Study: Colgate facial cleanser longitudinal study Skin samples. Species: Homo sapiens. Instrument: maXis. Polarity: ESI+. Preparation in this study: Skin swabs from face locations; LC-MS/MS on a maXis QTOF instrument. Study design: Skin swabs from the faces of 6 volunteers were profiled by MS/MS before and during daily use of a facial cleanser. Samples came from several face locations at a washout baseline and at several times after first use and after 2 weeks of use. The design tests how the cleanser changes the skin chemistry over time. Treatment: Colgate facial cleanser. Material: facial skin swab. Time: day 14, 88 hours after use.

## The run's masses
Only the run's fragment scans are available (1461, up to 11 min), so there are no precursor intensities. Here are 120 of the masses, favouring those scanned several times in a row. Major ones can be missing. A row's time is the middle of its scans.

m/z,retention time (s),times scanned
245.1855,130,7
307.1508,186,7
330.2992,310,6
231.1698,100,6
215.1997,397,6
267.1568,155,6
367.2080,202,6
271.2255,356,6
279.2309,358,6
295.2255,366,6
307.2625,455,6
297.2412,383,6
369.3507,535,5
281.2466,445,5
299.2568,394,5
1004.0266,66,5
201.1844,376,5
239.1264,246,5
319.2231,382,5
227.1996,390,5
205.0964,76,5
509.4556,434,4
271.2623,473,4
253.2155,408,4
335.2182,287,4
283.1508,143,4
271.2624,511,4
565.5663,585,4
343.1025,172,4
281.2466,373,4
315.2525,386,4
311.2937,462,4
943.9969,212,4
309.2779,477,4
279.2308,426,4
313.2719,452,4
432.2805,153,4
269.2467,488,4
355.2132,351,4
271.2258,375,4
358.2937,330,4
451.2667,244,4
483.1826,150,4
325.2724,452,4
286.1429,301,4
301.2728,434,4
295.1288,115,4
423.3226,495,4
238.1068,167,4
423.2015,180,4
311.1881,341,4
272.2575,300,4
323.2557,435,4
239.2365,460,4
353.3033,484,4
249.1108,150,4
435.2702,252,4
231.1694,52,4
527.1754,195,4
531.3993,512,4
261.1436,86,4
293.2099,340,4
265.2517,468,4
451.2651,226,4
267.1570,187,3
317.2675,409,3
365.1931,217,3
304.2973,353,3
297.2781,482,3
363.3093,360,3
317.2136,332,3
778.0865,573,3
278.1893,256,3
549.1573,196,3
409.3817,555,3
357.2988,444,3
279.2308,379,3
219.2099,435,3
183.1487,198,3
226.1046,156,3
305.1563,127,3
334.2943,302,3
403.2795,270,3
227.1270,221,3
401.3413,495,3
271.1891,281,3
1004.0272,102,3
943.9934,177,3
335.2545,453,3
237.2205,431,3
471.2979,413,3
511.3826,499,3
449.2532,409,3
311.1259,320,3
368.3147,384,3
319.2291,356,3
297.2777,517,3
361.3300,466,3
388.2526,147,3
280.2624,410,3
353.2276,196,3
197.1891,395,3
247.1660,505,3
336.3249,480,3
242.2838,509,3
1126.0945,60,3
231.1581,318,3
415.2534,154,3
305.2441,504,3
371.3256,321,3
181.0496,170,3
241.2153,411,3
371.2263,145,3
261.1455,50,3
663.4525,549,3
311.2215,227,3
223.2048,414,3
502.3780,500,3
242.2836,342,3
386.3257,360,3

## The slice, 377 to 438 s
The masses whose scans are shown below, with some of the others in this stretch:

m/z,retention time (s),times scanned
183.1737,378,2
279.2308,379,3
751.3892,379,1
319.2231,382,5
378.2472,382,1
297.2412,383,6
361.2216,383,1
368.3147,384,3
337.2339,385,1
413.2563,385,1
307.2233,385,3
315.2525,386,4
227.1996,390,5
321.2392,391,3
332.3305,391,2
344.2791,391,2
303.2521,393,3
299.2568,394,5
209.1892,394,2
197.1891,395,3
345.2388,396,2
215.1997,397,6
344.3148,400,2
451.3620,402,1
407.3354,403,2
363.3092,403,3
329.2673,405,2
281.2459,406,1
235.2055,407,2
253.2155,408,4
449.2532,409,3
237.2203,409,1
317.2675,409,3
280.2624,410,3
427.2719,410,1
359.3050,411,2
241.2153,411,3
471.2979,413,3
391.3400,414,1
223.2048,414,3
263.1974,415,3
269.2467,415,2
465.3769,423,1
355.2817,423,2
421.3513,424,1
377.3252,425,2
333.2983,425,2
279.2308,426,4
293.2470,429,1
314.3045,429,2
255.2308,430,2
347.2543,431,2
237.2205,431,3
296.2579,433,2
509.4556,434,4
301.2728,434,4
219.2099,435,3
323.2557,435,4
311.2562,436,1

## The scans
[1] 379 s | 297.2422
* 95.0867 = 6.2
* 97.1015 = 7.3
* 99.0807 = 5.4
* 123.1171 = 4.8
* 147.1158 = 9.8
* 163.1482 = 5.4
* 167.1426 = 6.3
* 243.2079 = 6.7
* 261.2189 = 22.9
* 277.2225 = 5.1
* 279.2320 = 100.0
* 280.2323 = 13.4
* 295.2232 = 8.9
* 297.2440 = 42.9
C18H33O3+; most likely C18H32O3 as [M+H]+. No structure assigned. Likely class: Fatty Acyls.
Peak formulas, by exact mass:
  97.1015: C7H13+
  99.0807: C6H11O+
  123.1171: C9H15+
  147.1158: C11H15+
  163.1482: C12H19+
  167.1426: C11H19O+
  261.2189: C18H29O+ (loss of 2 H2O)
  279.2320: C18H31O2+ (loss of H2O)
  297.2440: C18H33O3+ (precursor)

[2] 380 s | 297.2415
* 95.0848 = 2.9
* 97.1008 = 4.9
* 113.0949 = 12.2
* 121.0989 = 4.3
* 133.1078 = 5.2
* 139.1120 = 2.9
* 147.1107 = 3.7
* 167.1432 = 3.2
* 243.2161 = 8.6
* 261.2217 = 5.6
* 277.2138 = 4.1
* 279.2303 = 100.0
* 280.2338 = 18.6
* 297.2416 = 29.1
Composition C18H33O3+; not identified further.
Peak formulas, by exact mass:
  97.1008: C7H13+
  113.0949: C7H13O+
  261.2217: C18H29O+ (loss of 2 H2O)
  279.2303: C18H31O2+ (loss of H2O)
  297.2416: C18H33O3+ (precursor)

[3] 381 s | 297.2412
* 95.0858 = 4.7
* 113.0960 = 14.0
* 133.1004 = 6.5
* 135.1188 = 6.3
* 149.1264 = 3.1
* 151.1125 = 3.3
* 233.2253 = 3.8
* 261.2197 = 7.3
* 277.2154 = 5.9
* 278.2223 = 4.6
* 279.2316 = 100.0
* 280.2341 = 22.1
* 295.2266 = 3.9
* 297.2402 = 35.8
Composition C18H33O3+; not identified further.
Peak formulas, by exact mass:
  95.0858: C7H11+
  113.0960: C7H13O+
  133.1004: C10H13+
  261.2197: C18H29O+ (loss of 2 H2O)
  279.2316: C18H31O2+ (loss of H2O)
  297.2402: C18H33O3+ (precursor)

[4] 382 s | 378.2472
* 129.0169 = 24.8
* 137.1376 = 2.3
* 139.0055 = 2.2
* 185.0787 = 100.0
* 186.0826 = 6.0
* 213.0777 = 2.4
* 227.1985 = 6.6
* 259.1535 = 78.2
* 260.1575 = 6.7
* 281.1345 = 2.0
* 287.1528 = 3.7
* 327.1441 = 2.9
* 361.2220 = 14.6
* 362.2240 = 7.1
Composition C18H36NO7+; not identified further. This ion alone may not settle the call.
Peak formulas, by exact mass:
  129.0169: C5H5O4+
  227.1985: C14H27O2+
  259.1535: C13H23O5+
  361.2220: C18H33O7+ (loss of NH3)

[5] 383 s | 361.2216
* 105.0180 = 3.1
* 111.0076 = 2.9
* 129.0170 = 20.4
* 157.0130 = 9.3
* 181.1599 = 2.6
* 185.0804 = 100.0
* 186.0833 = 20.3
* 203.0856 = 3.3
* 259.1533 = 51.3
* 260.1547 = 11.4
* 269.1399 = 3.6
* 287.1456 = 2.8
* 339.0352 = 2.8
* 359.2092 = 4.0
C18H33O7+; most likely C18H32O7 as [M+H]+. No structure assigned.
Peak formulas, by exact mass:
  129.0170: C5H5O4+
  157.0130: C6H5O5+
  185.0804: C9H13O4+
  259.1533: C13H23O5+
Ranked candidates for C18H32O7 [M+H]+:
  Tributyl citrate, CCCCOC(=O)CC(O)(CC(=O)OCCCC)C(=O)OCCCC 14%
  dibutyl 2-(1-butylperoxyethenyl)-2-hydroxybutanedioate, C=C(OOCCCC)C(O)(CC(=O)OCCCC)C(=O)OCCCC 3%
  other 83%

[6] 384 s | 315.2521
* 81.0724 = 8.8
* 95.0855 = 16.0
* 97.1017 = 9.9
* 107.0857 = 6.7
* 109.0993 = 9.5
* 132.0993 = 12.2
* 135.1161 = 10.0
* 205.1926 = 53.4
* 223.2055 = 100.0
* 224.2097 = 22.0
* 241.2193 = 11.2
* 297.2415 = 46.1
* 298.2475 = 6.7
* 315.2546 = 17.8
C18H35O4+; most likely C18H34O4 as [M+H]+. No structure assigned. Likely class: Glycerolipids.
Peak formulas, by exact mass:
  95.0855: C7H11+
  97.1017: C7H13+
  107.0857: C8H11+
  135.1161: C10H15+
  223.2055: C15H27O+ (loss of C3H8O3)
  297.2415: C18H33O3+ (loss of H2O)
  315.2546: C18H35O4+ (precursor)

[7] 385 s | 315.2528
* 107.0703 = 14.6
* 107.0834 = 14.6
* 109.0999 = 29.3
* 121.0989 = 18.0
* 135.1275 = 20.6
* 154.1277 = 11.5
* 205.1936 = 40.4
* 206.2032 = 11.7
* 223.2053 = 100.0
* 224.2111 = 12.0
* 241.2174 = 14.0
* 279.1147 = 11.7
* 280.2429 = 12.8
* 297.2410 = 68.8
C18H35O4+; most likely C18H34O4 as [M+H]+. No structure assigned.
Peak formulas, by exact mass:
  107.0703: C4H11O3+
  109.0999: C8H13+
  205.1936: C15H25+
  223.2053: C15H27O+ (loss of C3H8O3)
  241.2174: C15H29O2+ (loss of C3H6O2)
  297.2410: C18H33O3+ (loss of H2O)

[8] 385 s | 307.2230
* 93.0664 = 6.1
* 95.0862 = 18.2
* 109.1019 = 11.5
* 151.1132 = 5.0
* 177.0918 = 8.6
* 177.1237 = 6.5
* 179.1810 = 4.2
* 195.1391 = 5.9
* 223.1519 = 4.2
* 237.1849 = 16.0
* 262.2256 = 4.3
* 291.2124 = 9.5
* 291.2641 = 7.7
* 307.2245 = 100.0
Composition C17H32NaO3+; not identified further. This ion alone may not settle the call.
Peak formulas, by exact mass:
  95.0862: C7H11+
  109.1019: C8H13+
  177.1237: C10H18NaO+
  195.1391: C12H19O2+
  237.1849: C15H25O2+
  307.2245: C17H32NaO3+ (precursor)

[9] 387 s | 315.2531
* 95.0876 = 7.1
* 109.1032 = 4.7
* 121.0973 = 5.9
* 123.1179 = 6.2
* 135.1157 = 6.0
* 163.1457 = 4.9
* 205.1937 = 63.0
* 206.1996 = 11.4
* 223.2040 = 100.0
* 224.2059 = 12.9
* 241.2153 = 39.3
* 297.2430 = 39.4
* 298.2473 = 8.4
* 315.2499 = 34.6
C18H35O4+; most likely C18H34O4 as [M+H]+. No structure assigned. Likely class: Glycerolipids.
Peak formulas, by exact mass:
  123.1179: C9H15+
  135.1157: C10H15+
  205.1937: C15H25+
  223.2040: C15H27O+ (loss of C3H8O3)
  241.2153: C15H29O2+ (loss of C3H6O2)
  297.2430: C18H33O3+ (loss of H2O)
  315.2499: C18H35O4+ (precursor)

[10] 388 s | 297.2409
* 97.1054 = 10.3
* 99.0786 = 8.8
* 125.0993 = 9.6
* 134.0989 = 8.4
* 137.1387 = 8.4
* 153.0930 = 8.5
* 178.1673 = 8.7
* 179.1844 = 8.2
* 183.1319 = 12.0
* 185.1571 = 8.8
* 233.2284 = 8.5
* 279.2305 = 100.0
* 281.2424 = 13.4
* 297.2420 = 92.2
Comes out with scan 6, and the two masses fit one molecule, C18H34O4, as [M+H]+ there and [M+H-H2O]+ here. That would make the ion C18H33O3+.
Peak formulas, by exact mass:
  279.2305: C18H31O2+ (loss of H2O)
  297.2420: C18H33O3+ (precursor)

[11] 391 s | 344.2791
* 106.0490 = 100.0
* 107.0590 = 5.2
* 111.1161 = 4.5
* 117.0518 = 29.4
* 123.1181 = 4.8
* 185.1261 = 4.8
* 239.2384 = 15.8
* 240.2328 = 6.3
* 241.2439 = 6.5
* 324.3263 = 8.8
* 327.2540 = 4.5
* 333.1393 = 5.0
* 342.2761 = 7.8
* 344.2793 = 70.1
Composition C19H38NO4+; not identified further. Likely class: Carboxylic acids and derivatives.
Peak formulas, by exact mass:
  106.0490: C3H8NO3+
  111.1161: C8H15+
  239.2384: C16H31O+
  240.2328: C15H30NO+
  327.2540: C19H35O4+ (loss of NH3)
  344.2793: C19H38NO4+ (precursor)

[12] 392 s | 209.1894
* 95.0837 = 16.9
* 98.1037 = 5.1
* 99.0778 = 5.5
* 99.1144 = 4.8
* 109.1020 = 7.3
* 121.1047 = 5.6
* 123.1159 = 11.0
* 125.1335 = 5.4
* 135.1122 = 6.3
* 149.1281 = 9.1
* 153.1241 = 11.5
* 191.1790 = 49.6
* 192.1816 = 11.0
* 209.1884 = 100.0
Composition C14H25O+; not identified further. Possibly formed in the source.
Peak formulas, by exact mass:
  109.1020: C8H13+
  123.1159: C9H15+ (loss of C5H10O)
  125.1335: C9H17+ (loss of C5H8O)
  191.1790: C14H23+ (loss of H2O)
  209.1884: C14H25O+ (precursor)

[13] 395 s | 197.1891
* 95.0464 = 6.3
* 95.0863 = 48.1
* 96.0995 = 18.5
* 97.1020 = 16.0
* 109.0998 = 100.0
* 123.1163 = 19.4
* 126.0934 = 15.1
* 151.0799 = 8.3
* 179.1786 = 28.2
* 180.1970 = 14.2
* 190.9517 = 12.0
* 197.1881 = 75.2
Composition C13H25O+; not identified further.
Peak formulas, by exact mass:
  95.0863: C7H11+
  97.1020: C7H13+
  109.0998: C8H13+ (loss of C5H12O)
  123.1163: C9H15+ (loss of C4H10O)
  179.1786: C13H23+ (loss of H2O)
  197.1881: C13H25O+ (precursor)

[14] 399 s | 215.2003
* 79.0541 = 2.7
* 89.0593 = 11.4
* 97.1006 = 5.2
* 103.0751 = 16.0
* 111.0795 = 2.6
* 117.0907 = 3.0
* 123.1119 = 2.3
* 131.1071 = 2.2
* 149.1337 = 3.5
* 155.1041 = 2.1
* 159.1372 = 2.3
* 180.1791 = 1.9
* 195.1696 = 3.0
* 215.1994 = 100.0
C13H27O2+; most likely C13H26O2 as [M+H]+. No structure assigned. Likely class: Fatty Acyls.
Peak formulas, by exact mass:
  79.0541: C6H7+
  97.1006: C7H13+
  103.0751: C5H11O2+
  111.0795: C7H11O+
  117.0907: C6H13O2+ (loss of C7H14)
  131.1071: C7H15O2+ (loss of C6H12)
  159.1372: C9H19O2+ (loss of C4H8)
  215.1994: C13H27O2+ (precursor)

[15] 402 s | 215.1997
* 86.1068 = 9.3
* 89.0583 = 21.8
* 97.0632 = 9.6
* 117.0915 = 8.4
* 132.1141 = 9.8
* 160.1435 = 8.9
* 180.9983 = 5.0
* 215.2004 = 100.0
C13H27O2+; most likely C13H26O2 as [M+H]+. No structure assigned.
Peak formulas, by exact mass:
  117.0915: C6H13O2+ (loss of C7H14)
  215.2004: C13H27O2+ (precursor)
Ranked candidates for C13H26O2 [M+H]+:
  Tridecanoic acid, CCCCCCCCCCCCC(=O)O 34%
  7-methyloctyl butanoate, CCCC(=O)OCCCCCCC(C)C 4%
  other 62%

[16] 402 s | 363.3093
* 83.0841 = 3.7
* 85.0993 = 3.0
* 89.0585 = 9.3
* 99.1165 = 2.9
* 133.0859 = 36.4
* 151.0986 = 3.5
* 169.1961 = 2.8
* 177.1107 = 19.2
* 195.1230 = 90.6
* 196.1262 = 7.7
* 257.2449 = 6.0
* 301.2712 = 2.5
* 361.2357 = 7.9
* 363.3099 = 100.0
Composition C20H43O5+; not identified further. Likely class: Organooxygen compounds.
Peak formulas, by exact mass:
  83.0841: C6H11+
  195.1230: C8H19O5+
  363.3099: C20H43O5+ (precursor)

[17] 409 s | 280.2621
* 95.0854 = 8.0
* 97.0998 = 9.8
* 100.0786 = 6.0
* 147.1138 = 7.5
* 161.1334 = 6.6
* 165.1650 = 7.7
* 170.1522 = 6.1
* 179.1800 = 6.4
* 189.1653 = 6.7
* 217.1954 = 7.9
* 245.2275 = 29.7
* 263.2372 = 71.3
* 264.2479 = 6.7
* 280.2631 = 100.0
Composition C18H34NO+; not identified further.
Peak formulas, by exact mass:
  95.0854: C7H11+
  97.0998: C7H13+
  170.1522: C10H20NO+
  179.1800: C13H23+
  217.1954: C16H25+
  245.2275: C18H29+ (loss of H2O + NH3)
  263.2372: C18H31O+ (loss of NH3)
  280.2631: C18H34NO+ (precursor)

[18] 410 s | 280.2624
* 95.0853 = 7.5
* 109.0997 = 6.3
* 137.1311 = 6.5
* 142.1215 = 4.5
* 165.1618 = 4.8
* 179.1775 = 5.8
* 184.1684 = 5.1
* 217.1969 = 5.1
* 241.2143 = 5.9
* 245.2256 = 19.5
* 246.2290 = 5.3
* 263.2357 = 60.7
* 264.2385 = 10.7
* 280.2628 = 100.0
Composition C18H34NO+; not identified further.
Peak formulas, by exact mass:
  95.0853: C7H11+
  109.0997: C8H13+
  137.1311: C10H17+
  142.1215: C8H16NO+
  184.1684: C11H22NO+ (loss of C7H12)
  245.2256: C18H29+ (loss of H2O + NH3)
  263.2357: C18H31O+ (loss of NH3)
  280.2628: C18H34NO+ (precursor)

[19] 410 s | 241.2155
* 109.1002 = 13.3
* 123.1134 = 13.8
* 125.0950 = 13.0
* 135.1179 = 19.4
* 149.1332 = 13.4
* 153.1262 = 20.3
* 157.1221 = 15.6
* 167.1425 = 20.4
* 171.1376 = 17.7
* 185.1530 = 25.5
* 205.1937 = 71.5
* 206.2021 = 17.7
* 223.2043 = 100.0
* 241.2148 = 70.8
C15H29O2+; most likely C15H28O2 as [M+H]+. No structure assigned.
Peak formulas, by exact mass:
  109.1002: C8H13+
  125.0950: C8H13O+
  153.1262: C10H17O+ (loss of C5H12O)
  157.1221: C9H17O2+ (loss of C6H12)
  167.1425: C11H19O+ (loss of C4H10O)
  171.1376: C10H19O2+ (loss of C5H10)
  185.1530: C11H21O2+ (loss of C4H8)
  205.1937: C15H25+ (loss of 2 H2O)
  223.2043: C15H27O+ (loss of H2O)
  241.2148: C15H29O2+ (precursor)

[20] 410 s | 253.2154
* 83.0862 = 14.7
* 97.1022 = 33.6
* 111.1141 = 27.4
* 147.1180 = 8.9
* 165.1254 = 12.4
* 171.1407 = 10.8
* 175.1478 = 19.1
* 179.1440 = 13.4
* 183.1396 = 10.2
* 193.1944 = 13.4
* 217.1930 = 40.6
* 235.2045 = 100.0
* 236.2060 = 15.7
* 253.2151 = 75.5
Composition C16H29O2+; not identified further.
Peak formulas, by exact mass:
  83.0862: C6H11+
  97.1022: C7H13+
  175.1478: C13H19+
  179.1440: C12H19O+ (loss of C4H10O)
  193.1944: C14H25+ (loss of C2H4O2)
  217.1930: C16H25+ (loss of 2 H2O)
  235.2045: C16H27O+ (loss of H2O)
  253.2151: C16H29O2+ (precursor)

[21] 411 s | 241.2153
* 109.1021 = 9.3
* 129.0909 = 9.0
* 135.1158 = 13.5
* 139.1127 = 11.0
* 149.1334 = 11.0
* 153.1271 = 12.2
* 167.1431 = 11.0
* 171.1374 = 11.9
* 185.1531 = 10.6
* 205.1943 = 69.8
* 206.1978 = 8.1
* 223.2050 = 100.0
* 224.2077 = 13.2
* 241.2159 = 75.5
C15H29O2+; most likely C15H28O2 as [M+H]+. No structure assigned.
Peak formulas, by exact mass:
  109.1021: C8H13+
  129.0909: C7H13O2+
  139.1127: C9H15O+
  153.1271: C10H17O+ (loss of C5H12O)
  167.1431: C11H19O+ (loss of C4H10O)
  171.1374: C10H19O2+ (loss of C5H10)
  185.1531: C11H21O2+ (loss of C4H8)
  205.1943: C15H25+ (loss of 2 H2O)
  223.2050: C15H27O+ (loss of H2O)
  241.2159: C15H29O2+ (precursor)

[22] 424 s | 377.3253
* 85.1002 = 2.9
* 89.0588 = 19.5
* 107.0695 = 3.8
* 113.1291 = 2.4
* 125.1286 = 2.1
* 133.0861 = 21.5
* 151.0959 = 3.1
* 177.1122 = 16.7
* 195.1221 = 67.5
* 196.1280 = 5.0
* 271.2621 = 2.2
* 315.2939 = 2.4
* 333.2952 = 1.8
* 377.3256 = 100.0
C21H45O5+; most likely C21H44O5 as [M+H]+. No structure assigned. Likely class: Organooxygen compounds.
Peak formulas, by exact mass:
  85.1002: C6H13+
  107.0695: C4H11O3+
  151.0959: C6H15O4+
  195.1221: C8H19O5+
  377.3256: C21H45O5+ (precursor)
Ranked candidates for C21H44O5 [M+H]+:
  2-[2-[2-(2-tridecoxyethoxy)ethoxy]ethoxy]ethanol, CCCCCCCCCCCCCOCCOCCOCCOCCO 43%
  2-[2-[2-[2-(11-methyldodecoxy)ethoxy]ethoxy]ethoxy]ethanol, CC(C)CCCCCCCCCCOCCOCCOCCOCCO 5%
  other 52%

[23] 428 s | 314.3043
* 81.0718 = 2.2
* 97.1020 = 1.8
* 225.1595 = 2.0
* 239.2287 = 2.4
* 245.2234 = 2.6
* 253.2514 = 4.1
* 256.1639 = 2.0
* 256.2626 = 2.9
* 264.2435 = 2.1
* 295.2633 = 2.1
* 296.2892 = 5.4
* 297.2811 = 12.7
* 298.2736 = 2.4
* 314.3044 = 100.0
Composition C19H40NO2+; not identified further.

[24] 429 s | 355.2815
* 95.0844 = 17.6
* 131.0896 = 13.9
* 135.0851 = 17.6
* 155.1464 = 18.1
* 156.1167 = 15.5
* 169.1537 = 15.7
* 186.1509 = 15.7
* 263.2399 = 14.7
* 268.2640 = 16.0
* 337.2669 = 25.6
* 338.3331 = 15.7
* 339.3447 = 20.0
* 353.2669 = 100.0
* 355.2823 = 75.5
Composition C21H39O4+; not identified further. A better scan would help confirm this.

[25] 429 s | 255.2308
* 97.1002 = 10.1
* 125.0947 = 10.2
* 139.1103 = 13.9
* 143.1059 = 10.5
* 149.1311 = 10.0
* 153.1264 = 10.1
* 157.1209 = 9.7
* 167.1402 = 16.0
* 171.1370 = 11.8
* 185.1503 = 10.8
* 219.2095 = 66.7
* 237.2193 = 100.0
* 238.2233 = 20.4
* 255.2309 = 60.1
Composition C16H31O2+; not identified further.
Peak formulas, by exact mass:
  97.1002: C7H13+
  125.0947: C8H13O+
  139.1103: C9H15O+
  143.1059: C8H15O2+
  153.1264: C10H17O+
  157.1209: C9H17O2+ (loss of C7H14)
  171.1370: C10H19O2+ (loss of C6H12)
  219.2095: C16H27+ (loss of 2 H2O)
  237.2193: C16H29O+ (loss of H2O)
  255.2309: C16H31O2+ (precursor)

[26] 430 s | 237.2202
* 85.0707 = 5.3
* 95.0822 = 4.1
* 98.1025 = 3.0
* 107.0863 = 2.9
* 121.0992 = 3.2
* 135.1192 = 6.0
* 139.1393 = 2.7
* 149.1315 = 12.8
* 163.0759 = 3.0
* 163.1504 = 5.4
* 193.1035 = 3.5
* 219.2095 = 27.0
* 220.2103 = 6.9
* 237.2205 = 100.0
Composition C16H29O+; not identified further. A better scan would help confirm this.
Peak formulas, by exact mass:
  107.0863: C8H11+
  149.1315: C11H17+ (loss of C5H12O)
  219.2095: C16H27+ (loss of H2O)
  237.2205: C16H29O+ (precursor)

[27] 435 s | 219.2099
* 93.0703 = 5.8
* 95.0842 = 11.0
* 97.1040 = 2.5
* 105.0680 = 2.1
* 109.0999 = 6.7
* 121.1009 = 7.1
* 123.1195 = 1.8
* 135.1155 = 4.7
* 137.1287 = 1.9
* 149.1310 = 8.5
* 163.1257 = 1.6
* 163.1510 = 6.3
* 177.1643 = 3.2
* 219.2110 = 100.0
Composition C16H27+; not identified further.
Peak formulas, by exact mass:
  93.0703: C7H9+
  95.0842: C7H11+
  109.0999: C8H13+
  121.1009: C9H13+ (loss of C7H14)
  135.1155: C10H15+ (loss of C6H12)
  149.1310: C11H17+ (loss of C5H10)
  177.1643: C13H21+ (loss of C3H6)
  219.2110: C16H27+ (precursor)

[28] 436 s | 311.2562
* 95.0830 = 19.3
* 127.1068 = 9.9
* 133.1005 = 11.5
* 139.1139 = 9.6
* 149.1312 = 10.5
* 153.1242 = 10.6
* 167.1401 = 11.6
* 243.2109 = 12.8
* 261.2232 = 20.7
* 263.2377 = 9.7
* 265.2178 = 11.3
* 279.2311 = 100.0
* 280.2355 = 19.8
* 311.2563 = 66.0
Composition C19H35O3+; not identified further. Likely class: Fatty Acyls.
Peak formulas, by exact mass:
  133.1005: C10H13+
  149.1312: C11H17+
  243.2109: C18H27+
  263.2377: C18H31O+ (loss of CH4O2)
  265.2178: C17H29O2+ (loss of C2H6O)
  279.2311: C18H31O2+ (loss of CH4O)
  311.2563: C19H35O3+ (precursor)

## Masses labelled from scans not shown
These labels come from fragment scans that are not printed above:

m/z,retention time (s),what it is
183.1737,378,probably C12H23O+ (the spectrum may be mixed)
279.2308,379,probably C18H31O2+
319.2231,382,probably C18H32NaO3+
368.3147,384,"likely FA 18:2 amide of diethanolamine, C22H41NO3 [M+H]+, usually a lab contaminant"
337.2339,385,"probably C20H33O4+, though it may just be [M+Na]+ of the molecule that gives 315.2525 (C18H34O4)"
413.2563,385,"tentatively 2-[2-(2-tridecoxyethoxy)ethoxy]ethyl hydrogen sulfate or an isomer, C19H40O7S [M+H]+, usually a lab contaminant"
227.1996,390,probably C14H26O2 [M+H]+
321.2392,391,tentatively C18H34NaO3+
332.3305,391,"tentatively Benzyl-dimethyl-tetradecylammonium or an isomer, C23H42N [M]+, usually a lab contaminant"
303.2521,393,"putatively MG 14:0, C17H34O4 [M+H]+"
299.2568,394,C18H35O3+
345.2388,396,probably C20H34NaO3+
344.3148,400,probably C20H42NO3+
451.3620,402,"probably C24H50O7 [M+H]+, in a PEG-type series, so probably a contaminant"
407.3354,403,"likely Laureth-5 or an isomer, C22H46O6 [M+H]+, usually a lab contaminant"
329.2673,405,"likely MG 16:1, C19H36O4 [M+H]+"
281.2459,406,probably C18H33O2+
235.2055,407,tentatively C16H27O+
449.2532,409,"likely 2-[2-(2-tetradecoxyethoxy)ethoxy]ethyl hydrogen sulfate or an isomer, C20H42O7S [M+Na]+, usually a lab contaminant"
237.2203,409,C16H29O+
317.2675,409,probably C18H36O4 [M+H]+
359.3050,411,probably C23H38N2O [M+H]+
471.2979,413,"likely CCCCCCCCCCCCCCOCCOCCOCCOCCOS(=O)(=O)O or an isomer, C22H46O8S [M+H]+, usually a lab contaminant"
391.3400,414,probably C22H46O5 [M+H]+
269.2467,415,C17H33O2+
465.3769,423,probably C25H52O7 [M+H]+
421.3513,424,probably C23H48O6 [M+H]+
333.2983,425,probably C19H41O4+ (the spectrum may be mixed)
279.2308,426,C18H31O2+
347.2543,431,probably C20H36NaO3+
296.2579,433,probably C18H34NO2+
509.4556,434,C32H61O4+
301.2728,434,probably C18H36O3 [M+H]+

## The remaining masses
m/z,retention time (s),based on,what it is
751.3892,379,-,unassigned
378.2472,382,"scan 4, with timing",probably [M+NH4]+ of the molecule that gives 361.2216 (C18H32O7)
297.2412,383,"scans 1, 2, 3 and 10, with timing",probably [M+H-H2O]+ of the molecule that gives 315.2525 (C18H34O4)
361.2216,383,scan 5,probably C18H32O7 [M+H]+
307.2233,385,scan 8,probably C17H32NaO3+
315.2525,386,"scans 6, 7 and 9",probably C18H34O4 [M+H]+
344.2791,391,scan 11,C19H38NO4+
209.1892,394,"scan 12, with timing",probably [M+H-H2O]+ of the molecule that gives 227.1996 (C14H26O2)
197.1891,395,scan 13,C13H25O+
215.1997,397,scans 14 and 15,probably C13H26O2 [M+H]+
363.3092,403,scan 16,"C20H43O5+, in a PEG-type series, so probably a contaminant"
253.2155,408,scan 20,C16H29O2+
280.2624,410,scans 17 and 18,C18H34NO+
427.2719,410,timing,"probably [M+H]+ of the molecule that gives 449.2532 (C20H42O7S), usually a lab contaminant"
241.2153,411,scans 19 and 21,probably C15H28O2 [M+H]+
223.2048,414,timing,probably [M+H-H2O]+ of the molecule that gives 241.2153 (C15H28O2)
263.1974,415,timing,probably [M+Na]+ of the molecule that gives 241.2153 (C15H28O2)
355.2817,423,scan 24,probably C21H39O4+
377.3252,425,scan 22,probably C21H44O5 [M+H]+
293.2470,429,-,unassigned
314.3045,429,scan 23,probably C19H40NO2+
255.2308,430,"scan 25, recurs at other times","C16H31O2+ (perhaps background, or a peak's tail)"
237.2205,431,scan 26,probably C16H29O+
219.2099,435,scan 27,C16H27+
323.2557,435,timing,probably [M+Na]+ of the molecule that gives 301.2728 (C18H36O3)
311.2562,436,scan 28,C19H35O3+

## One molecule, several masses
- At 383 s, 2 masses probably come from one molecule, C18H32O7: 361.2216 [M+H]+ and 378.2472 [M+NH4]+.
- At 386 s, 2 masses probably come from one molecule, C18H34O4: 315.2525 [M+H]+ and 297.2412 [M+H-H2O]+.
- At 390 s, 2 masses probably come from one molecule, C14H26O2: 227.1996 [M+H]+ and 209.1892 [M+H-H2O]+.
- At 409 s, 2 masses probably come from one molecule, likely 2-[2-(2-tetradecoxyethoxy)ethoxy]ethyl hydrogen sulfate or an isomer (C20H42O7S), usually a lab contaminant: 449.2532 [M+Na]+ and 427.2719 [M+H]+.
- At 411 s, 3 masses probably come from one molecule, C15H28O2: 241.2153 [M+H]+, 263.1974 [M+Na]+ and 223.2048 [M+H-H2O]+.
- At 434 s, 2 masses probably come from one molecule, C18H36O3: 301.2728 [M+H]+ and 323.2557 [M+Na]+.